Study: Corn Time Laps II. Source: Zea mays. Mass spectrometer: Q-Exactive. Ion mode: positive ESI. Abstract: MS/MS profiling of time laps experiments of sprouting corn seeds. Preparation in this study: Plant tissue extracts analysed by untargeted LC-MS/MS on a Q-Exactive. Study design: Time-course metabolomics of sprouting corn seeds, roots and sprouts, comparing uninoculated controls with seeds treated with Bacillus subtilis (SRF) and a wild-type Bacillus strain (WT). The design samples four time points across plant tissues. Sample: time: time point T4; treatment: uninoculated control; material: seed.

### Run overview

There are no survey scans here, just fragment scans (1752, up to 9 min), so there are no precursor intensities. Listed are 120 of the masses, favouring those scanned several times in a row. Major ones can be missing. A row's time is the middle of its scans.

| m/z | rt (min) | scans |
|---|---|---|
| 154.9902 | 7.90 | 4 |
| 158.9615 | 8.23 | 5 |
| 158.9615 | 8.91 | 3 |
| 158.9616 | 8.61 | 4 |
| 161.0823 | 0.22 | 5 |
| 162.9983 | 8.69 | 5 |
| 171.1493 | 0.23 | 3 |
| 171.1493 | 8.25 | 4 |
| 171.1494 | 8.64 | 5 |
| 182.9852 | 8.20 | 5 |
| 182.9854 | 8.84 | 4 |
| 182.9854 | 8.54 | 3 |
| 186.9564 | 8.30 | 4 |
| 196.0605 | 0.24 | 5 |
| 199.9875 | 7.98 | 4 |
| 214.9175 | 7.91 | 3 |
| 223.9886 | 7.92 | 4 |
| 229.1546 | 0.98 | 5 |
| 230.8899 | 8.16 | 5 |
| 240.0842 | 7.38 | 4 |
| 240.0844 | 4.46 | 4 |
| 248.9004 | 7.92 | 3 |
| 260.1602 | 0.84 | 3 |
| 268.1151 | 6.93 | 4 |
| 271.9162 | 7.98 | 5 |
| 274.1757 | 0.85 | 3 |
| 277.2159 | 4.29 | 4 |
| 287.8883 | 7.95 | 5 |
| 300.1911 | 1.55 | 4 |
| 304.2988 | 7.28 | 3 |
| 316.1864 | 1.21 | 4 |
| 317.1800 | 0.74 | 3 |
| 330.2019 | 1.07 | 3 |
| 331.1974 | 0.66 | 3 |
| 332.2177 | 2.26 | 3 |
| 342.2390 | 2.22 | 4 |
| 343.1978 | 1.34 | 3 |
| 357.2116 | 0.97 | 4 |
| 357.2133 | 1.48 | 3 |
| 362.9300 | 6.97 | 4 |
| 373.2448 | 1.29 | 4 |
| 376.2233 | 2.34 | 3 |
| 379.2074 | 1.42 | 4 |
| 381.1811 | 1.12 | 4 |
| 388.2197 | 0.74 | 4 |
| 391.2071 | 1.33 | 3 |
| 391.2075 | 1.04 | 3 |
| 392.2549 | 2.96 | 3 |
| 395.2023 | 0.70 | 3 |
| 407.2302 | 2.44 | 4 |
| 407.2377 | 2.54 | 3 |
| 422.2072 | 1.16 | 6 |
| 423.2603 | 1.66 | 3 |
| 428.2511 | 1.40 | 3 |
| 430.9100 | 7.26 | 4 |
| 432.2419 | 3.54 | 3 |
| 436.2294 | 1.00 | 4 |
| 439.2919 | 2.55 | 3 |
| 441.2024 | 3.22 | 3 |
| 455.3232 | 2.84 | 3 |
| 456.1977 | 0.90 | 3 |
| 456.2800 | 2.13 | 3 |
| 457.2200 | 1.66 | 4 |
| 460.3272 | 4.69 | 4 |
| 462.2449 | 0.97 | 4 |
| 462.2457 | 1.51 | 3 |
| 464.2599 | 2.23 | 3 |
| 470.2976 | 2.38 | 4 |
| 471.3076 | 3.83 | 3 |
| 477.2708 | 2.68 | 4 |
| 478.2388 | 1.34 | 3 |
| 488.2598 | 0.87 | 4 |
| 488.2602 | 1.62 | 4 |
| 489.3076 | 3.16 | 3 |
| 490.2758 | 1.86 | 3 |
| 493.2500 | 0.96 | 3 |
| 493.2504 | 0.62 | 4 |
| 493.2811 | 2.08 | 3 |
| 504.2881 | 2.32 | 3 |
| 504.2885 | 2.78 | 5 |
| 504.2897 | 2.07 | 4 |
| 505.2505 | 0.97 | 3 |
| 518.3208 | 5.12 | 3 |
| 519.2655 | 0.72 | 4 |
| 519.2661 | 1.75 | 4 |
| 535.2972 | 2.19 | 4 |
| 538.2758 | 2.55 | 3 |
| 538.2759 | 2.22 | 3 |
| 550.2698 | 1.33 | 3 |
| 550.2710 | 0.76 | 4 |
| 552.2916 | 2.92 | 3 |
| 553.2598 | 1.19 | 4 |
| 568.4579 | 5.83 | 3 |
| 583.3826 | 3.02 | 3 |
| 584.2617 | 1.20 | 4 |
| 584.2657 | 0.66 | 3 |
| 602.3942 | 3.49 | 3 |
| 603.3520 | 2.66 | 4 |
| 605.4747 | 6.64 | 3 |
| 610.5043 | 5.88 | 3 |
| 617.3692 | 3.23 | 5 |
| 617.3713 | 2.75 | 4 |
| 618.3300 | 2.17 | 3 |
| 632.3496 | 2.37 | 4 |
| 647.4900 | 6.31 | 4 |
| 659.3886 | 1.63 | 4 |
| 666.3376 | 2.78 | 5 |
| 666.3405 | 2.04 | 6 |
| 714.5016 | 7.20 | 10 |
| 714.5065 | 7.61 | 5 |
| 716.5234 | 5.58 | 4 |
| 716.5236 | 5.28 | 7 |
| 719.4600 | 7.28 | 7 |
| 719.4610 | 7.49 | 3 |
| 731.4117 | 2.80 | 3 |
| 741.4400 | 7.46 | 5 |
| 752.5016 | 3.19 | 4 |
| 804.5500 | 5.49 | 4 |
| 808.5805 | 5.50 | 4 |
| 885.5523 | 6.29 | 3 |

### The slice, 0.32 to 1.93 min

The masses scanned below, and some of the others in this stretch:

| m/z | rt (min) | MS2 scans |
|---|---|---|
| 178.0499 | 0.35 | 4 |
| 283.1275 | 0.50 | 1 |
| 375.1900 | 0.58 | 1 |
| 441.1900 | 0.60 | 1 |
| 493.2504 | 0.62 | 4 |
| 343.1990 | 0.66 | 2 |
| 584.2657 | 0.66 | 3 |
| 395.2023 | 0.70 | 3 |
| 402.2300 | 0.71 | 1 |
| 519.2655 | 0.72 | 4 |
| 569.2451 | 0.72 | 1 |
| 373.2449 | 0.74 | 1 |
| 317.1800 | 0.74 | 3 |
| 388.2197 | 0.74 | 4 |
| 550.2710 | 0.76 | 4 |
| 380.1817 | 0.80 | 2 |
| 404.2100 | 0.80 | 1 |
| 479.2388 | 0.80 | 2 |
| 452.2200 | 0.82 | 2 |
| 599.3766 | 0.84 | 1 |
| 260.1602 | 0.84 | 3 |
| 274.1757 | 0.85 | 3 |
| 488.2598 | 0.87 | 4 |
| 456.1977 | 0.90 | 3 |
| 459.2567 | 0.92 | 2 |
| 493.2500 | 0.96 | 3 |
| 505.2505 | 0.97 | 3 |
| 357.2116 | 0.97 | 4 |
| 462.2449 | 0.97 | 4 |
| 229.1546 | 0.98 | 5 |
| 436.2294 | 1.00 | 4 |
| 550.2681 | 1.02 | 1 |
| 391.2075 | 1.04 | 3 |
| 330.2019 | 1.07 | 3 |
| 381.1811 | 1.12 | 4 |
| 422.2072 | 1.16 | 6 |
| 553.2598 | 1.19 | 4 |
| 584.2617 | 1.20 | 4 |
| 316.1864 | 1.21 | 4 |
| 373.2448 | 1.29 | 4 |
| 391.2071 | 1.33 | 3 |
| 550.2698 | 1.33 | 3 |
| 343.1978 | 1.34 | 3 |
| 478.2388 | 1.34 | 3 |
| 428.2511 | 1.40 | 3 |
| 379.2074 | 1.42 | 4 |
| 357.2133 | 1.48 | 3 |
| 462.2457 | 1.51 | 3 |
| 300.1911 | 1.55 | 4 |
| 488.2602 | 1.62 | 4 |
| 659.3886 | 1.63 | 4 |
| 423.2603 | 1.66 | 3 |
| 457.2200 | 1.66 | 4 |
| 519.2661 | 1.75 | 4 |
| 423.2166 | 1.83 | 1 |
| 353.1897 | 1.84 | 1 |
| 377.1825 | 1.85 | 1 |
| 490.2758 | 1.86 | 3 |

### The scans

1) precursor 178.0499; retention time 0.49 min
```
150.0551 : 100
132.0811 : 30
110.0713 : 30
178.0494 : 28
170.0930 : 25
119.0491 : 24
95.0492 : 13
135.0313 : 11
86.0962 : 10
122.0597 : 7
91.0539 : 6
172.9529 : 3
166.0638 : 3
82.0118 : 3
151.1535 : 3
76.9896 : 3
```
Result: C9H8NO3+; most likely C9H7NO3 as [M+H]+. No structure assigned.
Peak formulas, by exact mass: 91.0539 = C7H7+ (C2HNO3 lost); 95.0492 = C6H7O+ (C3HNO2 lost); 119.0491 = C8H7O+ (CHNO2 lost); 122.0597 = C7H8NO+ (C2O2 lost); 135.0313 = C7H5NO2+•; 150.0551 = C8H8NO2+ (CO lost); 178.0494 = C9H8NO3+ (precursor)

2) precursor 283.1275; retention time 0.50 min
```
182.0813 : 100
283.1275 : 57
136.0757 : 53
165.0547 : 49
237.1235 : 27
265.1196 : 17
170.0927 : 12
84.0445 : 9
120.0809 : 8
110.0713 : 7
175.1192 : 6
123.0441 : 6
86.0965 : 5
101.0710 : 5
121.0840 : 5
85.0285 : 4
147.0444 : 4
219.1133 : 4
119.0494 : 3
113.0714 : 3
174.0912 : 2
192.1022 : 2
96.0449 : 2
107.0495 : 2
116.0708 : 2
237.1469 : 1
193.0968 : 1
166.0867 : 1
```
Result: [M+H]+ of C13H18N2O5; a weak lead is Thr-Tyr, CC(O)C(N)C(=O)NC(Cc1ccc(O)cc1)C(=O)O or something close to it. Class: Carboxylic acids and derivatives.
Peak formulas, by exact mass: 84.0445 = C4H6NO+; 85.0285 = C4H5O2+; 86.0965 = C5H12N+; 101.0710 = C4H9N2O+; 120.0809 = C8H10N+; 123.0441 = C7H7O2+; 136.0757 = C8H10NO+; 165.0547 = C9H9O3+; 182.0813 = C9H12NO3+; 237.1235 = C12H17N2O3+ (CH2O2 lost); 265.1196 = C13H17N2O4+ (H2O lost); 283.1275 = C13H19N2O5+ (precursor)

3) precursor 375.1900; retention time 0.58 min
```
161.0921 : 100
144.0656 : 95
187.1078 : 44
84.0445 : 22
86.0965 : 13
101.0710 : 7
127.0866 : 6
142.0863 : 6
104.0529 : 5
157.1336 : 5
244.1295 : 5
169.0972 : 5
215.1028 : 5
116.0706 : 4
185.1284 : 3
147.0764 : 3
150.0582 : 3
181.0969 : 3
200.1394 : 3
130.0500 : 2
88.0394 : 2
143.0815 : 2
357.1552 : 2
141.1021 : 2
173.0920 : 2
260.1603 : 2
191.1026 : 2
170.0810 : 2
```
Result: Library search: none. Formula candidates: C20H27N2O5+ 0.11. Fragments with one fitting formula: 161.0921 C6H13N2O3+, 144.0656 C6H10NO3+, 101.0710 C4H9N2O+, 86.0965 C5H12N+, 84.0445 C4H6NO+. Possible markers: 84.0445 (glutamate or glutamine fragment).

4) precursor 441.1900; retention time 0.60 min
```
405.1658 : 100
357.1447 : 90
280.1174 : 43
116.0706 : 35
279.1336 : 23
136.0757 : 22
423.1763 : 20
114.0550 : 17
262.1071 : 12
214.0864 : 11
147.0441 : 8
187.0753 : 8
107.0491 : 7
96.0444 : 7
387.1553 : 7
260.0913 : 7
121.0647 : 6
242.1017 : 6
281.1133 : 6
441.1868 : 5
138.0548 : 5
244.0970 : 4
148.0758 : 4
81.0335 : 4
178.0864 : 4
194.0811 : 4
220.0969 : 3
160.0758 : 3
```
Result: C20H29N2O9+; most likely C20H28N2O9 as [M+H]+. No structure assigned.
Peak formulas, by exact mass: 96.0444 = C5H6NO+; 107.0491 = C7H7O+; 114.0550 = C5H8NO2+; 116.0706 = C5H10NO2+; 121.0647 = C8H9O+; 136.0757 = C8H10NO+; 138.0548 = C7H8NO2+; 147.0441 = C9H7O2+; 187.0753 = C12H11O2+; 214.0864 = C13H12NO2+; 242.1017 = C11H16NO5+; 244.0970 = C14H14NO3+; 260.0913 = C14H14NO4+; 262.1071 = C14H16NO4+; 279.1336 = C14H19N2O4+; 280.1174 = C14H18NO5+; 281.1133 = C13H17N2O5+; 357.1447 = C19H21N2O5+; 387.1553 = C20H23N2O6+ (3 H2O lost); 405.1658 = C20H25N2O7+ (2 H2O lost); 423.1763 = C20H27N2O8+ (H2O lost); 441.1868 = C20H29N2O9+ (precursor)
Chance of each structure for C20H28N2O9 [M+H]+: O=C(CNC(Cc1ccc(O)cc1)C(=O)N1CCCC1C(=O)O)C(O)C(O)C(O)CO (in silico) (0.09); O=C(O)C1CCCN1C(=O)C(Cc1ccc(O)cc1)NCC1(O)OC(CO)C(O)C1O (in silico) (0.05); other (0.86)

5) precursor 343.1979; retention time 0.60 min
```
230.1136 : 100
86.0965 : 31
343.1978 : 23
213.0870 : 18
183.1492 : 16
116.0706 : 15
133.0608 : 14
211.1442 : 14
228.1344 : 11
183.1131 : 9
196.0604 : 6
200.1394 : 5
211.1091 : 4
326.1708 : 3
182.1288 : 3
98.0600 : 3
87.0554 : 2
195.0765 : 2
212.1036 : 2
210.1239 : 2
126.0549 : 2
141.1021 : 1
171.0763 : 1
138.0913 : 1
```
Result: C15H27N4O5+; most likely C15H26N4O5 as [M+H]+. No structure assigned.
Peak formulas, by exact mass: 86.0965 = C5H12N+; 116.0706 = C5H10NO2+; 133.0608 = C4H9N2O3+; 183.1131 = C9H15N2O2+; 183.1492 = C10H19N2O+; 196.0604 = C9H10NO4+; 200.1394 = C9H18N3O2+; 211.1442 = C11H19N2O2+; 213.0870 = C9H13N2O4+; 228.1344 = C10H18N3O3+; 230.1136 = C9H16N3O4+; 343.1978 = C15H27N4O5+ (precursor)
Chance of each structure for C15H26N4O5 [M+H]+: Ile-Pro-Asn, CCC(C)C(N)C(=O)N1CCCC1C(=O)NC(CC(N)=O)C(=O)O (0.09); Ile-Asn-Pro, CCC(C)C(N)C(=O)NC(CC(N)=O)C(=O)N1CCCC1C(=O)O (0.04); Leu-Asn-Pro, CC(C)CC(N)C(=O)NC(CC(N)=O)C(=O)N1CCCC1C(=O)O (0.03); other (0.84)

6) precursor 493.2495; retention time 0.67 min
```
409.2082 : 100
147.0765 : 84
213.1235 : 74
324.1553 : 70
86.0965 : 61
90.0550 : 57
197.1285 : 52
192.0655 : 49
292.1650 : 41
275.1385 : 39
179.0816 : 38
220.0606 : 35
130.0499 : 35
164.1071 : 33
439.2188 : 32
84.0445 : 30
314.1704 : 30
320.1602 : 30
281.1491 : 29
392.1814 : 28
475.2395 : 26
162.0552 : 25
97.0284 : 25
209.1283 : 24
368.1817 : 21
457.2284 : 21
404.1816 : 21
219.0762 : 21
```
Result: Ion formula probably C20H37N4O10+.
Peak formulas, by exact mass: 84.0445 = C4H6NO+; 86.0965 = C5H12N+; 90.0550 = C3H8NO2+; 97.0284 = C5H5O2+; 130.0499 = C5H8NO3+; 147.0765 = C5H11N2O3+; 162.0552 = C9H8NO2+; 164.1071 = C10H14NO+; 179.0816 = C9H11N2O2+; 192.0655 = C10H10NO3+; 197.1285 = C10H17N2O2+; 209.1283 = C11H17N2O2+; 213.1235 = C10H17N2O3+; 219.0762 = C11H11N2O3+; 220.0606 = C11H10NO4+; 281.1491 = C14H21N2O4+; 314.1704 = C14H24N3O5+; 320.1602 = C18H24O5+•; 324.1553 = C17H24O6+•; 368.1817 = C17H26N3O6+; 392.1814 = C19H26N3O6+; 404.1816 = C20H26N3O6+; 439.2188 = C20H31N4O7+ (3 H2O lost); 457.2284 = C20H33N4O8+ (2 H2O lost); 475.2395 = C20H35N4O9+ (H2O lost)

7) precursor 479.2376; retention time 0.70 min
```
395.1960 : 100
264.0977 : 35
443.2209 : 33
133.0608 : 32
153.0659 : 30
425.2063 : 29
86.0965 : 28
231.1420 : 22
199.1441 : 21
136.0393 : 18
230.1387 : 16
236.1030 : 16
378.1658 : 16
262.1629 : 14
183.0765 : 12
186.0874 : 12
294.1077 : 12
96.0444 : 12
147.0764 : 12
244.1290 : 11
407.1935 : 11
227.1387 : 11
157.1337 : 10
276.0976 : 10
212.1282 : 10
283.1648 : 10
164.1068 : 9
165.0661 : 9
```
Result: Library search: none. No confident formula. Mass differences fit 3 H2O to 425.2063. Fragments with one fitting formula: 147.0764 C5H11N2O3+, 86.0965 C5H12N+. Possible markers: 86.0965 (leucine or isoleucine immonium).

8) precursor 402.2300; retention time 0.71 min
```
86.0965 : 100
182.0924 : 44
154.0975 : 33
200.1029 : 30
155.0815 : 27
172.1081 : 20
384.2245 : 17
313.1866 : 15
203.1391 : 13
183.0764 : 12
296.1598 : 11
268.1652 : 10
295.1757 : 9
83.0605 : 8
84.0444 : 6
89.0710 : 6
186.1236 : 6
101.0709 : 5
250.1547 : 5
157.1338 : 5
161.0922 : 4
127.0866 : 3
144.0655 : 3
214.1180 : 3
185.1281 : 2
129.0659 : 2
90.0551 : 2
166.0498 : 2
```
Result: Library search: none. No confident formula. Fragments with one fitting formula: 89.0710 C3H9N2O+, 86.0965 C5H12N+, 84.0444 C4H6NO+, 83.0605 C4H7N2+. Possible markers: 86.0965 (leucine or isoleucine immonium).

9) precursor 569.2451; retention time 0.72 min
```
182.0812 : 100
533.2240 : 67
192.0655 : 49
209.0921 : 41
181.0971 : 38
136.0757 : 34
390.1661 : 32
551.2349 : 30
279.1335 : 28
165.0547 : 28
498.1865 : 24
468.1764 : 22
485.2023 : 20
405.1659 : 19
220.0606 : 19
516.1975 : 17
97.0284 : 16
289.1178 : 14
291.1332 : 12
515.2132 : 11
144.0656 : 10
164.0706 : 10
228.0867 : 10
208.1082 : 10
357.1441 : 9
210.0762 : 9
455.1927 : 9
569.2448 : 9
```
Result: C25H37N4O11+; most likely C25H36N4O11 as [M+H]+. No structure assigned.
Peak formulas, by exact mass: 97.0284 = C5H5O2+; 136.0757 = C8H10NO+; 144.0656 = C6H10NO3+; 164.0706 = C9H10NO2+; 165.0547 = C9H9O3+; 181.0971 = C9H13N2O2+; 182.0812 = C9H12NO3+; 192.0655 = C10H10NO3+; 208.1082 = C10H14N3O2+; 209.0921 = C10H13N2O3+; 210.0762 = C10H12NO4+; 220.0606 = C11H10NO4+; 228.0867 = C10H14NO5+; 279.1335 = C14H19N2O4+; 289.1178 = C15H17N2O4+; 291.1332 = C15H19N2O4+; 357.1441 = C19H21N2O5+; 390.1661 = C19H24N3O6+; 405.1659 = C20H25N2O7+; 468.1764 = C24H26N3O7+; 498.1865 = C25H28N3O8+; 515.2132 = C25H31N4O8+ (3 H2O lost); 516.1975 = C25H30N3O9+ (2 H2O + NH3 lost); 533.2240 = C25H33N4O9+ (2 H2O lost); 551.2349 = C25H35N4O10+ (H2O lost); 569.2448 = C25H37N4O11+ (precursor)
Chance of each structure for C25H36N4O11 [M+H]+: NC(=O)CCC(NCC(=O)C(O)C(O)C(O)CO)C(=O)N1CCCC1C(=O)NC(Cc1ccc(O)cc1)C(=O)O (in silico) (0.11); other (0.89)

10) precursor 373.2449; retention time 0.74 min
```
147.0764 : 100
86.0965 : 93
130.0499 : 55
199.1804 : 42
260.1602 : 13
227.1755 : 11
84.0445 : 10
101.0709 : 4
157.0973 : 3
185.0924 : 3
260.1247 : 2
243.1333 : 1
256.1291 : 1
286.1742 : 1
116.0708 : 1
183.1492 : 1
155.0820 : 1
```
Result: C17H33N4O5+; most likely C17H32N4O5 as [M+H]+. No structure assigned. Class: Polypeptides.
Peak formulas, by exact mass: 84.0445 = C4H6NO+; 86.0965 = C5H12N+; 101.0709 = C4H9N2O+; 130.0499 = C5H8NO3+; 147.0764 = C5H11N2O3+; 199.1804 = C11H23N2O+; 227.1755 = C12H23N2O2+; 260.1602 = C11H22N3O4+
Chance of each structure for C17H32N4O5 [M+H]+: Leu-Leu-Gln, CC(C)CC(N)C(=O)NC(CC(C)C)C(=O)NC(CCC(N)=O)C(=O)O (0.12); Ile-Ile-Gln, CCC(C)C(N)C(=O)NC(C(=O)NC(CCC(N)=O)C(=O)O)C(C)CC (0.09); Leu-Ile-Gln, CCC(C)C(NC(=O)C(N)CC(C)C)C(=O)NC(CCC(N)=O)C(=O)O (0.08); Ile-Leu-Gln, CCC(C)C(N)C(=O)NC(CC(C)C)C(=O)NC(CCC(N)=O)C(=O)O (0.07); other (0.64)

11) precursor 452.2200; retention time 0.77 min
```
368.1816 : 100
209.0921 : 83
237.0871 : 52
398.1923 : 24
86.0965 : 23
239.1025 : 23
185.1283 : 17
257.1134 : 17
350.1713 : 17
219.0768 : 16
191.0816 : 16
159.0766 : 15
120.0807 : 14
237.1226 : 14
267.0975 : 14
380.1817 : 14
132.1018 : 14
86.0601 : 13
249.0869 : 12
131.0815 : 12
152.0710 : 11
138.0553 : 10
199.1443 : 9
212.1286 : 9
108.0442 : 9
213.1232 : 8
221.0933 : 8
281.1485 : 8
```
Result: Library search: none. Formula candidates: C22H34N3O5S+ 0.10. Fragments with one fitting formula: 152.0710 C8H10NO2+, 138.0553 C7H8NO2+, 131.0815 C5H11N2O2+, 120.0807 C8H10N+, 86.0965 C5H12N+, 86.0601 C4H8NO+. Possible markers: 86.0965 (leucine or isoleucine immonium).

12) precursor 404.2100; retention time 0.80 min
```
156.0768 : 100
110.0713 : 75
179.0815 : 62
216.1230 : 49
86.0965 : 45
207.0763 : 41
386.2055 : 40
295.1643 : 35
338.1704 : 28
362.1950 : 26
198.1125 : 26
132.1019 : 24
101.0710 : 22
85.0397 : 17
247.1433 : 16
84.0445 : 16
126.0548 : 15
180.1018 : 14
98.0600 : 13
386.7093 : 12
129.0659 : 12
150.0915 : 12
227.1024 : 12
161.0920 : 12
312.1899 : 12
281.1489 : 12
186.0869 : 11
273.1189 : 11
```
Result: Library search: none. No confident formula. Fragments with one fitting formula: 161.0920 C6H13N2O3+, 129.0659 C5H9N2O2+, 101.0710 C4H9N2O+, 86.0965 C5H12N+, 85.0397 C3H5N2O+, 84.0445 C4H6NO+. Possible markers: 86.0965 (leucine or isoleucine immonium), 84.0445 (glutamate or glutamine fragment).

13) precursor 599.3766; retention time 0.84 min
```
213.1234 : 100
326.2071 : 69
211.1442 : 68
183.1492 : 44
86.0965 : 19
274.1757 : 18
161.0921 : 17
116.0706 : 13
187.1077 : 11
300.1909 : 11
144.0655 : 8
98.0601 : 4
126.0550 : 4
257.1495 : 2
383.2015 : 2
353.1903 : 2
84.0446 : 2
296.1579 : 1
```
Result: Ion formula probably C28H51N6O8+. Another ion of the same compound would help confirm this.
Peak formulas, by exact mass: 86.0965 = C5H12N+; 98.0601 = C5H8NO+; 116.0706 = C5H10NO2+; 144.0655 = C6H10NO3+; 161.0921 = C6H13N2O3+; 183.1492 = C10H19N2O+; 187.1077 = C8H15N2O3+; 211.1442 = C11H19N2O2+; 213.1234 = C10H17N2O3+; 274.1757 = C12H24N3O4+; 300.1909 = C14H26N3O4+; 326.2071 = C16H28N3O4+

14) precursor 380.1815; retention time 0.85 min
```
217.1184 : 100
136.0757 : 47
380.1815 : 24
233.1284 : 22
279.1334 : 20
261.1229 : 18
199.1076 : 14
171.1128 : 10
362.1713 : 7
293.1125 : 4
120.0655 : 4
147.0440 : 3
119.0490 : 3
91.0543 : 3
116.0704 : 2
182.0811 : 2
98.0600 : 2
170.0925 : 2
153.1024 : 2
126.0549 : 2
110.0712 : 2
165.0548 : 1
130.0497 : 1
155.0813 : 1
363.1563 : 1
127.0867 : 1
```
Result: [M+H]+ of C18H25N3O6; probably Tyr-Pro-Thr, CC(O)C(NC(=O)C1CCCN1C(=O)C(N)Cc1ccc(O)cc1)C(=O)O or a near isomer.
Peak formulas, by exact mass: 136.0757 = C8H10NO+; 171.1128 = C8H15N2O2+; 199.1076 = C9H15N2O3+; 217.1184 = C9H17N2O4+; 233.1284 = C13H17N2O2+; 261.1229 = C14H17N2O3+; 279.1334 = C14H19N2O4+; 293.1125 = C14H17N2O5+ (C4H9NO lost); 362.1713 = C18H24N3O5+ (H2O lost); 380.1815 = C18H26N3O6+ (precursor)

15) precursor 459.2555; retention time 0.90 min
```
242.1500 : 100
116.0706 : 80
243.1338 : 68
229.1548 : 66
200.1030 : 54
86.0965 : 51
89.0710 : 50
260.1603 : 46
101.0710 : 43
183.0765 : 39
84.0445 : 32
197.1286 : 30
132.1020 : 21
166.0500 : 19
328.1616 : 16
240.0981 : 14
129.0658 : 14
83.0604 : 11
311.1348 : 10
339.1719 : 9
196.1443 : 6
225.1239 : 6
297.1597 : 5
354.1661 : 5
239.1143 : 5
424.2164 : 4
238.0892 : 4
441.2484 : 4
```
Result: C19H35N6O7+; most likely C19H34N6O7 as [M+H]+. No structure assigned. Class: Polypeptides. A better scan would help confirm this.
Peak formulas, by exact mass: 83.0604 = C4H7N2+; 84.0445 = C4H6NO+; 86.0965 = C5H12N+; 89.0710 = C3H9N2O+; 101.0710 = C4H9N2O+; 116.0706 = C5H10NO2+; 129.0658 = C5H9N2O2+; 132.1020 = C6H14NO2+; 166.0500 = C8H8NO3+; 183.0765 = C8H11N2O3+; 196.1443 = C10H18N3O+; 197.1286 = C10H17N2O2+; 200.1030 = C8H14N3O3+; 225.1239 = C11H17N2O3+; 229.1548 = C11H21N2O3+; 239.1143 = C10H15N4O3+; 240.0981 = C10H14N3O4+; 242.1500 = C11H20N3O3+; 243.1338 = C11H19N2O4+; 260.1603 = C11H22N3O4+; 311.1348 = C13H19N4O5+; 328.1616 = C13H22N5O5+; 354.1661 = C16H24N3O6+
Chance of each structure for C19H34N6O7 [M+H]+: CC(C)CC(NC(=O)C(CCC(N)=O)NC(=O)C(CCC(N)=O)NC(=O)C(C)N)C(=O)O (in silico) (0.12); CCC(C)C(NC(=O)C(CCC(N)=O)NC(=O)C(CCC(N)=O)NC(=O)C(C)N)C(=O)O (in silico) (0.04); other (0.84)

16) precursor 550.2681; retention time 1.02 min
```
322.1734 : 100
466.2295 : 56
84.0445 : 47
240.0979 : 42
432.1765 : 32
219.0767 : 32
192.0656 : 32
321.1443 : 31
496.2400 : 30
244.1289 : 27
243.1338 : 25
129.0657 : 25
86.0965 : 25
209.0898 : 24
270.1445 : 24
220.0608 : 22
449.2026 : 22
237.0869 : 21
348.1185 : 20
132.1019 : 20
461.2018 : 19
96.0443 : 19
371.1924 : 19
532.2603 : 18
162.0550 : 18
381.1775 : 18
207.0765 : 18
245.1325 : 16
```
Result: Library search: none. Formula candidates: C27H33FN9O3+ 0.90; C26H40N5O6S+ 0.09. If right, neutral C27H32FN9O3, [M+H]+. Assuming C27H33FN9O3+: fragments: 532.2603 C27H31FN9O2+, 496.2400 C27H27FN9+, 466.2295 C22H28N9O3+, 461.2018 C23H25N8O3+, 449.2026 C22H25N8O3+, 432.1765 C22H22N7O3+, 219.0767 C11H11N2O3+, 207.0765 C10H11N2O3+, 192.0656 C10H10NO3+, 162.0550 C9H8NO2+, 132.1019 C6H14NO2+, 129.0657 C5H9N2O2+, 96.0443 C5H6NO+, 86.0965 C5H12N+, 84.0445 C4H6NO+. Mass differences fit H2O to 532.2603.

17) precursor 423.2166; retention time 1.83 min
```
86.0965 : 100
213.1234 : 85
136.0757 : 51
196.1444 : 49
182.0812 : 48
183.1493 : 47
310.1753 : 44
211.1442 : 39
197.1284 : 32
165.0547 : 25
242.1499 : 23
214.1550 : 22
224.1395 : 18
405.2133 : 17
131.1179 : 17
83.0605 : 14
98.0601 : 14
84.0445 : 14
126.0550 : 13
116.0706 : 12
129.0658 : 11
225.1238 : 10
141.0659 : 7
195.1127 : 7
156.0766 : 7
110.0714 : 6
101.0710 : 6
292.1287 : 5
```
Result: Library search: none. No confident formula. Fragments with one fitting formula: 141.0659 C6H9N2O2+, 129.0658 C5H9N2O2+, 116.0706 C5H10NO2+, 101.0710 C4H9N2O+, 86.0965 C5H12N+, 84.0445 C4H6NO+, 83.0605 C4H7N2+. Possible markers: 86.0965 (leucine or isoleucine immonium).

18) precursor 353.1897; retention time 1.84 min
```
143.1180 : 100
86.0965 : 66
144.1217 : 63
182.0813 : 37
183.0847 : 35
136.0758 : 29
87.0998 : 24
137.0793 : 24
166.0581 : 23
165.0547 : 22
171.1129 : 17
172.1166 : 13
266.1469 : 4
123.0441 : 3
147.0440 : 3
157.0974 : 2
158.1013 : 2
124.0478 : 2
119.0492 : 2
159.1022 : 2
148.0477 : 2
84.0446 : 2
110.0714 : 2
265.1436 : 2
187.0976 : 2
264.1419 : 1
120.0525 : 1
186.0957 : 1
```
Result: Ion formula probably C17H26N3O5+. What was isolated is the M+1 isotope of that ion.

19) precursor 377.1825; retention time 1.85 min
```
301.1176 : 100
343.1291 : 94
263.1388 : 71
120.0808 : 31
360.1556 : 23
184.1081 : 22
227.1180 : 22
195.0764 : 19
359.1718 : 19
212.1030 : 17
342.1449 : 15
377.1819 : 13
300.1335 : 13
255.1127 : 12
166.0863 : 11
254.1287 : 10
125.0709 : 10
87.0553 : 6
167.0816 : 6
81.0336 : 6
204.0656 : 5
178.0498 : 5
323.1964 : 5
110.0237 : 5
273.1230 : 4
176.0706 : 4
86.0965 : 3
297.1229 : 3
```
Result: [M+H]+ of C18H24N4O5; a weak lead is Asn-Pro-Phe, NC(=O)CC(N)C(=O)N1CCCC1C(=O)NC(Cc1ccccc1)C(=O)O or something close to it.
Peak formulas, by exact mass: 81.0336 = C5H5O+; 87.0553 = C3H7N2O+; 110.0237 = C5H4NO2+; 120.0808 = C8H10N+; 125.0709 = C6H9N2O+; 166.0863 = C9H12NO2+; 167.0816 = C8H11N2O2+; 178.0498 = C9H8NO3+; 184.1081 = C8H14N3O2+; 195.0764 = C9H11N2O3+; 204.0656 = C11H10NO3+; 212.1030 = C9H14N3O3+; 227.1180 = C14H15N2O+; 254.1287 = C15H16N3O+; 255.1127 = C15H15N2O2+; 263.1388 = C14H19N2O3+; 300.1335 = C16H18N3O3+ (C2H7NO2 lost); 301.1176 = C16H17N2O4+ (C2H8N2O lost); 342.1449 = C18H20N3O4+ (H2O + NH3 lost); 359.1718 = C18H23N4O4+ (H2O lost); 360.1556 = C18H22N3O5+ (NH3 lost); 377.1819 = C18H25N4O5+ (precursor)

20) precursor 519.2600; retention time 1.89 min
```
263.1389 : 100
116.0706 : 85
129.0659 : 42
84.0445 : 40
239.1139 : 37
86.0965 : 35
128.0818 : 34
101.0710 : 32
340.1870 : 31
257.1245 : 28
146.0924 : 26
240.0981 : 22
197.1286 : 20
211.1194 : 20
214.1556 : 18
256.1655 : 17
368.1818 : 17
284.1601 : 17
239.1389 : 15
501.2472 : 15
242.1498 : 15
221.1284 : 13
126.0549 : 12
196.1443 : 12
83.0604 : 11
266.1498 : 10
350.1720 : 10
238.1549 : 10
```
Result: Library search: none. Formula candidates: C29H35N4O5+ 0.19. Fragments with one fitting formula: 129.0659 C5H9N2O2+, 116.0706 C5H10NO2+, 101.0710 C4H9N2O+, 86.0965 C5H12N+, 84.0445 C4H6NO+, 83.0604 C4H7N2+. Possible markers: 86.0965 (leucine or isoleucine immonium), 84.0445 (glutamate or glutamine fragment).

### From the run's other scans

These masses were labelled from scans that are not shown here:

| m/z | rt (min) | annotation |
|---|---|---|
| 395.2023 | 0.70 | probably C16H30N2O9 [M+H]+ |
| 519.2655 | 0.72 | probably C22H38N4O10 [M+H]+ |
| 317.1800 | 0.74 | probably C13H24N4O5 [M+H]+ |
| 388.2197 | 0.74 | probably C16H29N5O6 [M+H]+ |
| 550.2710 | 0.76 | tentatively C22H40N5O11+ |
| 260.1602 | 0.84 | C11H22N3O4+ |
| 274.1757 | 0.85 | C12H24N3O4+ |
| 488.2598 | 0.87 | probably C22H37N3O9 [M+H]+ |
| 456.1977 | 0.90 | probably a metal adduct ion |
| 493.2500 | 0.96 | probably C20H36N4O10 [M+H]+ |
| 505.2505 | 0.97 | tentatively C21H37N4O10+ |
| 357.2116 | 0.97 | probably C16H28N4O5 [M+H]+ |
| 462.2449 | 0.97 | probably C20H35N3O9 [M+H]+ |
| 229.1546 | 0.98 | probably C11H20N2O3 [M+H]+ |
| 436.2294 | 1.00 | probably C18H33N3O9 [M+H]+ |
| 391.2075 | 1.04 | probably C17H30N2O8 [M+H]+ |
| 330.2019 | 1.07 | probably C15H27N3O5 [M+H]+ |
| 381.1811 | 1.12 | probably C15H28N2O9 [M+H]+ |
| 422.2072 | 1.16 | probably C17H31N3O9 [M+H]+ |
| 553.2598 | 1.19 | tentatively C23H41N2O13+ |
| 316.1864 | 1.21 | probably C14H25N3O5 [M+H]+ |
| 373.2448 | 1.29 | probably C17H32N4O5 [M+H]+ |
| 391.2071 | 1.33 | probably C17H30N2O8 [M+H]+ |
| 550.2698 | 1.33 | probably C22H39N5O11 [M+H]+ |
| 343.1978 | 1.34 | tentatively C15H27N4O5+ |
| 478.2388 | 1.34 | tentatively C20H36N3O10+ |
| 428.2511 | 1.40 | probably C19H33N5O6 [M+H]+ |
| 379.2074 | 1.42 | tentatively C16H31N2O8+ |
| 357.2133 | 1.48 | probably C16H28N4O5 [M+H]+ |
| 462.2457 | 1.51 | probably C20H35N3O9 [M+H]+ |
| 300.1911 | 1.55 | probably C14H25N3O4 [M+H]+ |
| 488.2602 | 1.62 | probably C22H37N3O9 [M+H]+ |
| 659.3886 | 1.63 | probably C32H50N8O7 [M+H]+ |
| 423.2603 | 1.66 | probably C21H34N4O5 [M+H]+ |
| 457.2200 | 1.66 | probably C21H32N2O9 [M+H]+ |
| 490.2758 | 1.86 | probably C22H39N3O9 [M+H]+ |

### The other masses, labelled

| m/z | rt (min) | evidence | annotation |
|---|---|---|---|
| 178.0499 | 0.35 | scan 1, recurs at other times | probably C9H7NO3 [M+H]+ (perhaps background, or a peak's tail) |
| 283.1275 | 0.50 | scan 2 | tentatively Thr-Tyr or an isomer, C13H18N2O5 [M+H]+ |
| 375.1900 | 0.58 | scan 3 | unknown |
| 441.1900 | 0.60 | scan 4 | probably C20H28N2O9 [M+H]+ |
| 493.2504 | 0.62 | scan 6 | tentatively C20H37N4O10+ |
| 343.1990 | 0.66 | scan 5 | probably C15H26N4O5 [M+H]+ |
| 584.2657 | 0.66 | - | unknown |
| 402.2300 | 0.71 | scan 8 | unknown |
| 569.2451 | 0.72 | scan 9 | probably C25H36N4O11 [M+H]+ |
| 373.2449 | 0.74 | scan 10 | probably C17H32N4O5 [M+H]+ |
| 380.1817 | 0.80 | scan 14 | likely Tyr-Pro-Thr or an isomer, C18H25N3O6 [M+H]+ |
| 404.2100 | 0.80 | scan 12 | unknown |
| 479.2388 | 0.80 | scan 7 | unknown |
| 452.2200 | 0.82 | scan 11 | unknown |
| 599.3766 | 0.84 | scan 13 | tentatively C28H51N6O8+ |
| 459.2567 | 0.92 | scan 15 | probably C19H34N6O7 [M+H]+ |
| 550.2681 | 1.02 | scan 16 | unknown |
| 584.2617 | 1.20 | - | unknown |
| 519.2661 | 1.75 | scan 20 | unknown |
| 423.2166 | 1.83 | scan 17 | unknown |
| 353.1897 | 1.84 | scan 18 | perhaps an isotope peak of C17H26N3O5+ |
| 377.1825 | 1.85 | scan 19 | tentatively Asn-Pro-Phe or an isomer, C18H24N4O5 [M+H]+ |